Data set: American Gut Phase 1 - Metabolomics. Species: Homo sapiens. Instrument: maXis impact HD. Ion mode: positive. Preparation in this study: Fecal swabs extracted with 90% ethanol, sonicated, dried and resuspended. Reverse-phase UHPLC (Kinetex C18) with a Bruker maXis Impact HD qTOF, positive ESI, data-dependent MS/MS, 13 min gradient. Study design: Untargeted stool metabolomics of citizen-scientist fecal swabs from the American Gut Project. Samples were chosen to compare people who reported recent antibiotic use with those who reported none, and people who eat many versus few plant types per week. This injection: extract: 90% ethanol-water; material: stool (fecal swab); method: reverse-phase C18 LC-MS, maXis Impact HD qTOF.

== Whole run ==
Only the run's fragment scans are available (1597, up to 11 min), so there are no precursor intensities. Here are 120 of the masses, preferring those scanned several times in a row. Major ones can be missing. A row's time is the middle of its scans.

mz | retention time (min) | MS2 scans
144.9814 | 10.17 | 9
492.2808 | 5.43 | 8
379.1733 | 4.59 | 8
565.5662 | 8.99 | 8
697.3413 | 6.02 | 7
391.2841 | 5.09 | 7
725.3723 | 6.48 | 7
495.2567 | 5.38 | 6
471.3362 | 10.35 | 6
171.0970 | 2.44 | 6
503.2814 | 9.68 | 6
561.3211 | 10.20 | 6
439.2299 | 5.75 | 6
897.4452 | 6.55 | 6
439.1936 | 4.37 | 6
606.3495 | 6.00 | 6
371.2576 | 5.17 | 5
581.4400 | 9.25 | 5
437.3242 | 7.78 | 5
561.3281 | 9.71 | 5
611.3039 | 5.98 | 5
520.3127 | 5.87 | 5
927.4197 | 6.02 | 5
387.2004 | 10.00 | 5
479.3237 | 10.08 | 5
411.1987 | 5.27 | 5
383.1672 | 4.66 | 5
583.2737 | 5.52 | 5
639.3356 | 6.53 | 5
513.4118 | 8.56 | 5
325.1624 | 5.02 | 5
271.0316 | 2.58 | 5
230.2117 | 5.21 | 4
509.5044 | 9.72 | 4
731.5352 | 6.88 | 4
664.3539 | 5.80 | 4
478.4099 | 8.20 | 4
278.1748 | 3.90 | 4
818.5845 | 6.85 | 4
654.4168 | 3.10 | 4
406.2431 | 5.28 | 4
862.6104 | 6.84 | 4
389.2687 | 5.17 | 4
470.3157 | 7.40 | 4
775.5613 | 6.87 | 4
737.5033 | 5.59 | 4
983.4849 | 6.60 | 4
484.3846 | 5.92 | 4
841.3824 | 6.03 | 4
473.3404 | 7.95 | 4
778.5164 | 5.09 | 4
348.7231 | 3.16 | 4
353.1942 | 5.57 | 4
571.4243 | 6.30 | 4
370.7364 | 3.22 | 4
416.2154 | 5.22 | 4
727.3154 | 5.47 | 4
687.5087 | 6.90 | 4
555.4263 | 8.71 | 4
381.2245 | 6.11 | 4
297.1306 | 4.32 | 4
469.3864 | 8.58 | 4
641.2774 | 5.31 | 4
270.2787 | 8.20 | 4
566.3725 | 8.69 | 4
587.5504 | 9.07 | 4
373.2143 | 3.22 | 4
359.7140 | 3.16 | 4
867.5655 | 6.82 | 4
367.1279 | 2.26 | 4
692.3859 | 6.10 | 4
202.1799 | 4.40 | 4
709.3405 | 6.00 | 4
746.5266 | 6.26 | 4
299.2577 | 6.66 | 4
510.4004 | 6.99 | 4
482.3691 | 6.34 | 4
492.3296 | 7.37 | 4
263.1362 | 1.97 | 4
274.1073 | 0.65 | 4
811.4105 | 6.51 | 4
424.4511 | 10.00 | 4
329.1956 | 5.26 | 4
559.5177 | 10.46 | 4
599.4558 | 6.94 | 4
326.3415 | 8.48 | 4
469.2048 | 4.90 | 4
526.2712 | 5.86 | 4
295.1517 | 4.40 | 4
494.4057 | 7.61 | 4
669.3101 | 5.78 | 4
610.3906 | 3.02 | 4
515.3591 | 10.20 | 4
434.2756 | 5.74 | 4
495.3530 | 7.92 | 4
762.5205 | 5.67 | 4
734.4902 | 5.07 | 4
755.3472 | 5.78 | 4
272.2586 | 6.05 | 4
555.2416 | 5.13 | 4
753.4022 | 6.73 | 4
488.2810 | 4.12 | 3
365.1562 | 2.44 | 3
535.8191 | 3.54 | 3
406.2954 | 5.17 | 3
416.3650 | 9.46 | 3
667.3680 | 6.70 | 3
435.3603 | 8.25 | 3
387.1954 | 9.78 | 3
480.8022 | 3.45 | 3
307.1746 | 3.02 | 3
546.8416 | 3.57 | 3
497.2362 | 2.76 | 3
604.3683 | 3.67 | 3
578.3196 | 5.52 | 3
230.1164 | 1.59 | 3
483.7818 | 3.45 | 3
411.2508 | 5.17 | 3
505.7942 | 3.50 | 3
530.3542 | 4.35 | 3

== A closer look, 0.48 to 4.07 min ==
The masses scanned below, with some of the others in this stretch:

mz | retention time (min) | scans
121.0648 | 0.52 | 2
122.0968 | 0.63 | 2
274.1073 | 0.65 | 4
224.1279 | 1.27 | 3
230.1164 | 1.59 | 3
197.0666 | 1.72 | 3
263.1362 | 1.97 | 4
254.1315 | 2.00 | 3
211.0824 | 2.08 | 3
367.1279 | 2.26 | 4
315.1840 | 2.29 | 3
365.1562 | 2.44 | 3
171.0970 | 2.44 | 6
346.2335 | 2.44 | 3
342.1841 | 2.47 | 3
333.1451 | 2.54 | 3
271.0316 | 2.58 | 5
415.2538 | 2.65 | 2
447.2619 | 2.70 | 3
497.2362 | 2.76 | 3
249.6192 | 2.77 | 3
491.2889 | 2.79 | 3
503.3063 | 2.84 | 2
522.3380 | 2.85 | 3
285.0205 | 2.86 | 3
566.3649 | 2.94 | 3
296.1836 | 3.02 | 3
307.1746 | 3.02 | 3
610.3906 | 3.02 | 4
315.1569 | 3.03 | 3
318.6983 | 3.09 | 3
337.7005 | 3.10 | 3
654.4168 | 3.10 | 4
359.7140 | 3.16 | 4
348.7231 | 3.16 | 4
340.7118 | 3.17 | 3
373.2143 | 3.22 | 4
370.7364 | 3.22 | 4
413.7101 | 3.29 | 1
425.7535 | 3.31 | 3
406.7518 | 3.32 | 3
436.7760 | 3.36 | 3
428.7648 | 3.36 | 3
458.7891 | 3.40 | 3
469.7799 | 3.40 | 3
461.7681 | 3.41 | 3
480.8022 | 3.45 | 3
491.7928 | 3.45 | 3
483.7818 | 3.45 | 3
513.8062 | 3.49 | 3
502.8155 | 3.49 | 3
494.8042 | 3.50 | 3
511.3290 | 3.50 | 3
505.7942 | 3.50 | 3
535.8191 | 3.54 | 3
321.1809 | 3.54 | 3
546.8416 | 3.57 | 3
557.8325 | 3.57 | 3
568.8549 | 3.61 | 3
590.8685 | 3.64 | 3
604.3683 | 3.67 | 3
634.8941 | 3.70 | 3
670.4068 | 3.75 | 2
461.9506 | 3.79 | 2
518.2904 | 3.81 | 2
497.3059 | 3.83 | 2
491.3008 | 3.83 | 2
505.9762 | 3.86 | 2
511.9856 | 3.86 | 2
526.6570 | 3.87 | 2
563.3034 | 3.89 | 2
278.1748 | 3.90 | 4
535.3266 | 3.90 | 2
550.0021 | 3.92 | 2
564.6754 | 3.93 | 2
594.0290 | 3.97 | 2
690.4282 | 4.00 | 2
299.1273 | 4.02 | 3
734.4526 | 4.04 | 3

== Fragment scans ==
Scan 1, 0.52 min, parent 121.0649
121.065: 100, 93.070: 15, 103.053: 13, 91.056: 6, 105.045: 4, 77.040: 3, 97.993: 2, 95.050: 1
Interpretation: Ion formula C8H9O+; adduct and structure open.
Fragment ions: 93.070 = C7H9+ (CO lost) | 95.050 = C6H7O+ (C2H2 lost) | 103.053 = C8H7+ (H2O lost) | 121.065 = C8H9O+ precursor

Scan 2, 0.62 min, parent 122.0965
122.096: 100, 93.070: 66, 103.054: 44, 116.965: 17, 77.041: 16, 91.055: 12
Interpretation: Ion formula C8H12N+; adduct and structure open.
Fragment ions: 91.055 = C7H7+ (CH5N lost) | 93.070 = C7H9+ (CH3N lost) | 122.096 = C8H12N+ precursor

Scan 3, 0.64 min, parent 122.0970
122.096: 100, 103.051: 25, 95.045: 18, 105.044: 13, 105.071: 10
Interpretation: Ion formula C8H12N+; adduct and structure open.

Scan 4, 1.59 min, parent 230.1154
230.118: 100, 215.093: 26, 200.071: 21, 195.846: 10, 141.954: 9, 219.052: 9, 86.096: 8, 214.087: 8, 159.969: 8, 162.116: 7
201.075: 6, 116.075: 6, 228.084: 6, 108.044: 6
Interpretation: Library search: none. No formula scored well. Fragments with one fitting formula: 86.096 C5H12N+. Often a marker: 86.096 (leucine or isoleucine immonium); isomers are possible.

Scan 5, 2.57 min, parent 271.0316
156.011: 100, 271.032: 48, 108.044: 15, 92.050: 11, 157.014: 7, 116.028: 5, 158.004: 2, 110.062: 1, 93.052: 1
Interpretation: Level 2: sulfamethizole | C9H10N4O2S2 | [M+H]+ | Cc1nnc(NS(=O)(=O)c2ccc(N)cc2)s1.
Fragment ions: 92.050 = C6H6N+ | 108.044 = C6H6NO+ | 116.028 = C3H6N3S+ | 156.011 = C6H6NO2S+ | 271.032 = C9H11N4O2S2+ precursor

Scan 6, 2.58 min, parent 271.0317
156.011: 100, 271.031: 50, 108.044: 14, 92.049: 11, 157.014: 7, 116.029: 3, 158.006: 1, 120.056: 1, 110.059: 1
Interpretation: sulfamethizole, C9H10N4O2S2, [M+H]+, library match (level 2). SMILES Cc1nnc(NS(=O)(=O)c2ccc(N)cc2)s1.
Fragment ions: 92.049 = C6H6N+ | 108.044 = C6H6NO+ | 156.011 = C6H6NO2S+ | 271.031 = C9H11N4O2S2+ precursor

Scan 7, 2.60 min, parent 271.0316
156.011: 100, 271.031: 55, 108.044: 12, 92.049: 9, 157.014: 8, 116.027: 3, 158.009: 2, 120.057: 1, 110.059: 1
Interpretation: C9H10N4O2S2, seen as [M+H]+. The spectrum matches sulfamethizole, c1(S(=O)(=O)Nc2nnc(C)s2)ccc(N)cc1 (MSI level 2).
Fragment ions: 92.049 = C6H6N+ | 108.044 = C6H6NO+ | 116.027 = C3H6N3S+ | 156.011 = C6H6NO2S+ | 158.009 = C6H8NS2+ | 271.031 = C9H11N4O2S2+ precursor

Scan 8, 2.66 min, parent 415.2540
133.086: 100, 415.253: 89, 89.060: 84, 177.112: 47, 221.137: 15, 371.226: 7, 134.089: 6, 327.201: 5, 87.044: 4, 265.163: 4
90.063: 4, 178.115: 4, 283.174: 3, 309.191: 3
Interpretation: Putatively Nonaethylene glycol (C18H38O10, [M+H]+): OCCOCCOCCOCCOCCOCCOCCOCCOCCO.
Fragment ions: 87.044 = C4H7O2+ | 89.060 = C4H9O2+ | 133.086 = C6H13O3+ | 177.112 = C8H17O4+ | 221.137 = C10H21O5+ | 265.163 = C12H25O6+ | 283.174 = C12H27O7+ | 309.191 = C14H29O7+ | 327.201 = C14H31O8+ (C4H8O2 lost) | 371.226 = C16H35O9+ (C2H4O lost) | 415.253 = C18H39O10+ precursor

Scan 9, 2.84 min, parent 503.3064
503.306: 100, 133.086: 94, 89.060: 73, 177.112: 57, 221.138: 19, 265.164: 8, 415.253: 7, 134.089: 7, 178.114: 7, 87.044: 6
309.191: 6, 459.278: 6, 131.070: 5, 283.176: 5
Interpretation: undecaethylene glycol, C22H46O12, [M+H]+, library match (level 2). SMILES OCCOCCOCCOCCOCCOCCOCCOCCOCCOCCOCCO.
Fragment ions: 87.044 = C4H7O2+ | 89.060 = C4H9O2+ | 131.070 = C6H11O3+ | 133.086 = C6H13O3+ | 177.112 = C8H17O4+ | 221.138 = C10H21O5+ | 265.164 = C12H25O6+ | 283.176 = C12H27O7+ | 503.306 = C22H47O12+ precursor

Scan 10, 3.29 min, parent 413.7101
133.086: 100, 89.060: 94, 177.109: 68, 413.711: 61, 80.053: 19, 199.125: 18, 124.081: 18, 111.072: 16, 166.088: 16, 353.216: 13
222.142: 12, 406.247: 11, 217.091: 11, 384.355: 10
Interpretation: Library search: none. No formula scored well. Fragments with one fitting formula: 89.060 C4H9O2+. Often a marker: 89.060 (polyethylene glycol unit); isomers are possible.

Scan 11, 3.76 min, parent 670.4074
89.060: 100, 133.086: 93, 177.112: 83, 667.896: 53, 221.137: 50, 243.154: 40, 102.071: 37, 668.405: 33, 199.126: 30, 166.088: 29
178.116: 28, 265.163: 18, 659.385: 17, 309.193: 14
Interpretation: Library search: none. No formula scored well. Fragments with one fitting formula: 133.086 C6H13O3+, 89.060 C4H9O2+. Often a marker: 133.086 (polyethylene glycol unit), 89.060 (polyethylene glycol unit); isomers are possible.

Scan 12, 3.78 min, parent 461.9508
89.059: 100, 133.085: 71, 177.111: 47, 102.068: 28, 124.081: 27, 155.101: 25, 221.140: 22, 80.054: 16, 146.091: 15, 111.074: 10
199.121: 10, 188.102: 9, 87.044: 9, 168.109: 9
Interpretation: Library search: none. No formula scored well. Fragments with one fitting formula: 146.091 C5H12N3O2+, 89.059 C4H9O2+, 87.044 C4H7O2+. Often a marker: 89.059 (polyethylene glycol unit); isomers are possible.

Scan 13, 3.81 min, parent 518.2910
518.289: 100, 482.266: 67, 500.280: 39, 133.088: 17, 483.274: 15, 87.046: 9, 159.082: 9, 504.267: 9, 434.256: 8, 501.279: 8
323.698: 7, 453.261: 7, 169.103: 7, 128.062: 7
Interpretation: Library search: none. No formula scored well. Neutral losses: H2O to 500.280.

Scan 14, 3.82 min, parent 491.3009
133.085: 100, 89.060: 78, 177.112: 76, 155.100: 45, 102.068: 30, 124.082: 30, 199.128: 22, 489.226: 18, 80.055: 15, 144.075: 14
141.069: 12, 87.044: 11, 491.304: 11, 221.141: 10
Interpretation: Tentative composition C28H43O7+. Another ion of the same compound would help confirm this.
Fragment ions: 87.044 = C4H7O2+ | 141.069 = C11H9+ | 491.304 = C28H43O7+ precursor

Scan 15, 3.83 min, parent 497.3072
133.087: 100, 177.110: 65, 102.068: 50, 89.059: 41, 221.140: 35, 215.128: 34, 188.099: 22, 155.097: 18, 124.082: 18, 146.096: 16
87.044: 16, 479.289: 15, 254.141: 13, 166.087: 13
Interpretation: Tentative composition C27H45O8+. A better scan would help confirm this.
Fragment ions: 87.044 = C4H7O2+ | 215.128 = C11H19O4+

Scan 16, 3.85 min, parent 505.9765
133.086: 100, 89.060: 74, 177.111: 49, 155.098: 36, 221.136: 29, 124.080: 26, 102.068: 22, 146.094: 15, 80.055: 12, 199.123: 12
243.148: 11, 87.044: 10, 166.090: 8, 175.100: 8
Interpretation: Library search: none. No formula scored well. Fragments with one fitting formula: 89.060 C4H9O2+, 87.044 C4H7O2+. Often a marker: 89.060 (polyethylene glycol unit); isomers are possible.

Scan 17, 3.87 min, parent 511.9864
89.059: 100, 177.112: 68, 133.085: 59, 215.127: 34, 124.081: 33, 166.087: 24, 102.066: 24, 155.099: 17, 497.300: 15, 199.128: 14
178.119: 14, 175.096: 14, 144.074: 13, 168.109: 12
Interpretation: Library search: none. No formula scored well. Fragments with one fitting formula: 102.066 C3H8N3O+, 89.059 C4H9O2+. Often a marker: 89.059 (polyethylene glycol unit); isomers are possible.

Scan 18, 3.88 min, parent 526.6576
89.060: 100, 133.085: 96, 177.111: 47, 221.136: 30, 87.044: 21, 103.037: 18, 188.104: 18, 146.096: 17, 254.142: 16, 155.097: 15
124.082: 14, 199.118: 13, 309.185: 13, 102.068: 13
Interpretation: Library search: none. No formula scored well. Fragments with one fitting formula: 146.096 C10H12N+, 89.060 C4H9O2+, 87.044 C4H7O2+. Often a marker: 89.060 (polyethylene glycol unit); isomers are possible.

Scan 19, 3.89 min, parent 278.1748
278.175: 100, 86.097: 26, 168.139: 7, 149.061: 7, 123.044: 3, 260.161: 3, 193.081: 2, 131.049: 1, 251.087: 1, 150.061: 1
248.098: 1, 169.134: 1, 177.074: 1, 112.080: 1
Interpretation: Ion C16H24NO3+, likely [M+H]+ of C16H23NO3; structure open. A better scan would help confirm this.
Fragment ions: 86.097 = C5H12N+ | 123.044 = C7H7O2+ | 131.049 = C9H7O+ | 278.175 = C16H24NO3+ precursor
Possible structures for C16H23NO3 [M+H]+ (probability): O=C(CCCCc1ccc(O)c(O)c1)N1CCCCC1 0.18 | something else 0.82

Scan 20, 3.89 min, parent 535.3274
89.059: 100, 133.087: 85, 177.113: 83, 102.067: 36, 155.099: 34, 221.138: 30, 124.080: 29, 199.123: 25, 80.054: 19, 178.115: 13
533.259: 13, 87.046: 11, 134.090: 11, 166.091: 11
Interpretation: Tentative composition C30H47O8+. A better scan would help confirm this.

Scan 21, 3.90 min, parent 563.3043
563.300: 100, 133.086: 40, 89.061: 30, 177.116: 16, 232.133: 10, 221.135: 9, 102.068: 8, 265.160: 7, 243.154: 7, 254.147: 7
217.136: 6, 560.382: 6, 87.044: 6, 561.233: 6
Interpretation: Tentative composition C25H48NaO12+. Another ion of the same compound would help confirm this.

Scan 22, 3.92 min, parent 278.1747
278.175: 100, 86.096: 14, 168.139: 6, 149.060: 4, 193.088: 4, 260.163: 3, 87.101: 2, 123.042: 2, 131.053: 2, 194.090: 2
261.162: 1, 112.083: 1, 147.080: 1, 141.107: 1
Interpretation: Ion C16H24NO3+, likely [M+H]+ of C16H23NO3; structure open.
Fragment ions: 86.096 = C5H12N+ | 147.080 = C10H11O+ | 149.060 = C9H9O2+ | 260.163 = C16H22NO2+ (H2O lost) | 278.175 = C16H24NO3+ precursor
Possible structures for C16H23NO3 [M+H]+ (probability): O=C(CCCCc1ccc(O)c(O)c1)N1CCCCC1 0.38 | something else 0.62

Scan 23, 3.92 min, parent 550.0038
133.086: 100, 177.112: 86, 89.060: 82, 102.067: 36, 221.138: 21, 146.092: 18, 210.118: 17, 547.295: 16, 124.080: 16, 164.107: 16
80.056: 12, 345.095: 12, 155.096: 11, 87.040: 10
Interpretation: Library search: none. No formula scored well. Fragments with one fitting formula: 164.107 C10H14NO+, 133.086 C6H13O3+, 89.060 C4H9O2+. Often a marker: 133.086 (polyethylene glycol unit), 89.060 (polyethylene glycol unit); isomers are possible.

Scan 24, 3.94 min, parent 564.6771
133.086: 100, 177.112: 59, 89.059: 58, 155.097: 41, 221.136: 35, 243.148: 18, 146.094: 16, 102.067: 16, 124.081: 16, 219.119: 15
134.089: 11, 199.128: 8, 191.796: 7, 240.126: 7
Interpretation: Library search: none. No formula scored well. Fragments with one fitting formula: 89.059 C4H9O2+. Often a marker: 89.059 (polyethylene glycol unit); isomers are possible.

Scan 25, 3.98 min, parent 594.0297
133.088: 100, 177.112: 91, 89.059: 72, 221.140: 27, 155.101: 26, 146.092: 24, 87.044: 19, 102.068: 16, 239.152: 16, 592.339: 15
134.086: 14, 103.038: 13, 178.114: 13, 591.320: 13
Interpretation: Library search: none. No formula scored well. Fragments with one fitting formula: 103.038 C4H7O3+, 89.059 C4H9O2+, 87.044 C4H7O2+. Often a marker: 89.059 (polyethylene glycol unit); isomers are possible.

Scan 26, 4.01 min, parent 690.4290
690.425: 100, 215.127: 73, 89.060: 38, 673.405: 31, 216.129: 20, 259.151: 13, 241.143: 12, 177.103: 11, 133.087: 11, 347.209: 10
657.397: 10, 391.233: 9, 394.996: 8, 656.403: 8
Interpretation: Ion C31H64NO15+, likely [M+NH4]+ of C31H60O15; structure open. A better scan would help confirm this.
Fragment ions: 89.060 = C4H9O2+ | 215.127 = C11H19O4+ | 241.143 = C13H21O4+ | 347.209 = C20H29NO4+• | 690.425 = C31H64NO15+ precursor
Possible structures for C31H60O15 [M+NH4]+ (probability): O=C(O)CCCCCCCC(=O)OCCOCCOCCOCCOCCOCCOCCOCCOCCOCCOCCO (in silico) 0.16 | something else 0.84

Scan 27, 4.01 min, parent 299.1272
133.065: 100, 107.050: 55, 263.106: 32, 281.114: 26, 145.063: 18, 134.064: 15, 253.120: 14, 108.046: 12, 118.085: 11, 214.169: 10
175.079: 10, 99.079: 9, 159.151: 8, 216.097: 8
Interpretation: Tentatively Enterolactone, O=C1OCC(Cc2cccc(O)c2)C1Cc1cccc(O)c1 (C18H18O4, [M+H]+).

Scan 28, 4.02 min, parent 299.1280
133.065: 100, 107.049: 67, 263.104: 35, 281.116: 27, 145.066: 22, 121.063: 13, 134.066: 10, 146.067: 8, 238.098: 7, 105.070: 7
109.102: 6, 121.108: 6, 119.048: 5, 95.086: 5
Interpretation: Tentatively Enterolactone, O=C1OCC(Cc2cccc(O)c2)C1Cc1cccc(O)c1 (C18H18O4, [M+H]+). A better scan would help confirm this.
Fragment ions: 95.086 = C7H11+ | 105.070 = C8H9+ | 107.049 = C7H7O+ | 119.048 = C8H7O+ | 133.065 = C9H9O+ | 281.116 = C18H17O3+ (H2O lost)
Possible structures for C18H18O4 [M+H]+ (probability): Enterolactone, O=C1OCC(Cc2cccc(O)c2)C1Cc1cccc(O)c1 0.54 | 3,4-bis[(4-hydroxyphenyl)methyl]oxolan-2-one, O=C1OCC(Cc2ccc(O)cc2)C1Cc1ccc(O)cc1 0.06 | something else 0.40

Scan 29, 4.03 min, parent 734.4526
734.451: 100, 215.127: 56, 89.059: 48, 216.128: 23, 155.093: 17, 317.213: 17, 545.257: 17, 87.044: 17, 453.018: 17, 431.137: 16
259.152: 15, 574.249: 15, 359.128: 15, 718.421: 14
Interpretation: Ion formula C33H68NO16+; adduct and structure open. A better scan would help confirm this.

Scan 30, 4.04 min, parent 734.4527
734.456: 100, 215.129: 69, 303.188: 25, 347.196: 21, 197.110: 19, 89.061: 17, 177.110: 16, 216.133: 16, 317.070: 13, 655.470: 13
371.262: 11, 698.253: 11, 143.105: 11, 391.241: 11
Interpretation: Ion formula C33H68NO16+; adduct and structure open. A better scan would help confirm this.

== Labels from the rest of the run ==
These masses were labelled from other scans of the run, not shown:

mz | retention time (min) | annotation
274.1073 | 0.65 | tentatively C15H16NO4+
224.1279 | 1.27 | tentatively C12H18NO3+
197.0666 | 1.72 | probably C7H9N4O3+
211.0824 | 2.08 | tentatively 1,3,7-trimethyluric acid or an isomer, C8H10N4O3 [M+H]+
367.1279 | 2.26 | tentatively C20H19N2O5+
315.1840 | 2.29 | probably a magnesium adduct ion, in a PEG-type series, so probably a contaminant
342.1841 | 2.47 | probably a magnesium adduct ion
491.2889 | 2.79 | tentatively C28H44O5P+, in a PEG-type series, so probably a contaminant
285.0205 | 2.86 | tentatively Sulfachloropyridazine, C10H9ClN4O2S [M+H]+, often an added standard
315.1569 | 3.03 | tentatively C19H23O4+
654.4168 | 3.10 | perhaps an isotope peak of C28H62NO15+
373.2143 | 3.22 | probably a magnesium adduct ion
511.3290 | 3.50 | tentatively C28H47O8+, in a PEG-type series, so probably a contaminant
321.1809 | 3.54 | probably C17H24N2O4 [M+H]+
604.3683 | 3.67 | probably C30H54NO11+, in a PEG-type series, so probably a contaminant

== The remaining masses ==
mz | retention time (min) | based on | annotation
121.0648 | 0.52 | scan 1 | C8H9O+
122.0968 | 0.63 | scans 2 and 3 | C8H12N+
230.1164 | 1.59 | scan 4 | not assigned
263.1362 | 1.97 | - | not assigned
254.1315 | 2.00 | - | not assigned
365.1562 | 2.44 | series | likely an ethoxylated polymer, in a series 44.026 Da apart in neutral mass
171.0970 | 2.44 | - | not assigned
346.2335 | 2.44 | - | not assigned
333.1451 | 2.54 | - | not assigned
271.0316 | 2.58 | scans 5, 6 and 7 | putatively sulfamethizole, C9H10N4O2S2 [M+H]+, often an added standard
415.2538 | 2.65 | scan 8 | putatively Nonaethylene glycol, C18H38O10 [M+H]+, usually a lab contaminant
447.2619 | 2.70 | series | likely an ethoxylated polymer, in a series 44.026 Da apart in neutral mass
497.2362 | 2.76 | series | likely an ethoxylated polymer, in a series 44.026 Da apart in neutral mass
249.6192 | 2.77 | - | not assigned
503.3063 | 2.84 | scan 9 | putatively undecaethylene glycol, C22H46O12 [M+H]+, usually a lab contaminant
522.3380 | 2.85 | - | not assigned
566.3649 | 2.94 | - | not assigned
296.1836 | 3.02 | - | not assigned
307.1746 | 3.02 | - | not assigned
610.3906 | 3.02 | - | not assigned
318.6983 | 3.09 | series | likely an ethoxylated polymer, in a series 44.026 Da apart in neutral mass
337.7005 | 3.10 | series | likely an ethoxylated polymer, in a series 44.026 Da apart in neutral mass
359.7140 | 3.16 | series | likely an ethoxylated polymer, in a series 44.026 Da apart in neutral mass
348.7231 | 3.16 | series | likely an ethoxylated polymer, in a series 44.026 Da apart in neutral mass
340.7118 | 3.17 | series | likely an ethoxylated polymer, in a series 44.026 Da apart in neutral mass
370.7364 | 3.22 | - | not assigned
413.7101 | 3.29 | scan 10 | not assigned
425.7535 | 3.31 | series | likely an ethoxylated polymer, in a series 44.026 Da apart in neutral mass
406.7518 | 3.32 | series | likely an ethoxylated polymer, in a series 44.026 Da apart in neutral mass
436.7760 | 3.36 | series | likely an ethoxylated polymer, in a series 44.026 Da apart in neutral mass
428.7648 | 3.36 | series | likely an ethoxylated polymer, in a series 44.026 Da apart in neutral mass
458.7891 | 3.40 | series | likely an ethoxylated polymer, in a series 44.026 Da apart in neutral mass
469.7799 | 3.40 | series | likely an ethoxylated polymer, in a series 44.026 Da apart in neutral mass
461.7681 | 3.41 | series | likely an ethoxylated polymer, in a series 44.026 Da apart in neutral mass
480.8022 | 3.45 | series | likely an ethoxylated polymer, in a series 44.026 Da apart in neutral mass
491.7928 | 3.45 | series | likely an ethoxylated polymer, in a series 44.026 Da apart in neutral mass
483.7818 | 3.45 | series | likely an ethoxylated polymer, in a series 44.026 Da apart in neutral mass
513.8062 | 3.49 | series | likely an ethoxylated polymer, in a series 44.026 Da apart in neutral mass
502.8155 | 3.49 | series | likely an ethoxylated polymer, in a series 44.026 Da apart in neutral mass
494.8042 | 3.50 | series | likely an ethoxylated polymer, in a series 44.026 Da apart in neutral mass
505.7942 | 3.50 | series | likely an ethoxylated polymer, in a series 44.026 Da apart in neutral mass
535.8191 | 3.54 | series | likely an ethoxylated polymer, in a series 44.026 Da apart in neutral mass
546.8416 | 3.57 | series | likely an ethoxylated polymer, in a series 44.026 Da apart in neutral mass
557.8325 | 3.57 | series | likely an ethoxylated polymer, in a series 44.026 Da apart in neutral mass
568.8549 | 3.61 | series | likely an ethoxylated polymer, in a series 44.026 Da apart in neutral mass
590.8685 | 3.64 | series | likely an ethoxylated polymer, in a series 44.026 Da apart in neutral mass
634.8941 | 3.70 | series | likely an ethoxylated polymer, in a series 44.026 Da apart in neutral mass
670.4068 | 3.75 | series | likely an ethoxylated polymer, in a series 44.026 Da apart in neutral mass
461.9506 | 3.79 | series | likely an ethoxylated polymer, in a series 44.026 Da apart in neutral mass
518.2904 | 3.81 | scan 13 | not assigned
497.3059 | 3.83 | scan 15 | tentatively C27H45O8+
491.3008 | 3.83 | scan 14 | tentatively C28H43O7+, in a PEG-type series, so probably a contaminant
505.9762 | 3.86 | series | likely an ethoxylated polymer, in a series 44.026 Da apart in neutral mass
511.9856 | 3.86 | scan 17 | not assigned
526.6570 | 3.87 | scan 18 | not assigned
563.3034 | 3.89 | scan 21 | tentatively C25H48NaO12+
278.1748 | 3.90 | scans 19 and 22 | probably C16H23NO3 [M+H]+
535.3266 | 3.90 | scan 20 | tentatively C30H47O8+, in a PEG-type series, so probably a contaminant
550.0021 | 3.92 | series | likely an ethoxylated polymer, in a series 44.026 Da apart in neutral mass
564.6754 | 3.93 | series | likely an ethoxylated polymer, in a series 44.026 Da apart in neutral mass
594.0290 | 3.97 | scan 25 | not assigned
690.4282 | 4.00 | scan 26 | probably C31H60O15 [M+NH4]+
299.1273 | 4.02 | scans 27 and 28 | tentatively Enterolactone, C18H18O4 [M+H]+
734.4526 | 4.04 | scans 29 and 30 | probably C33H68NO16+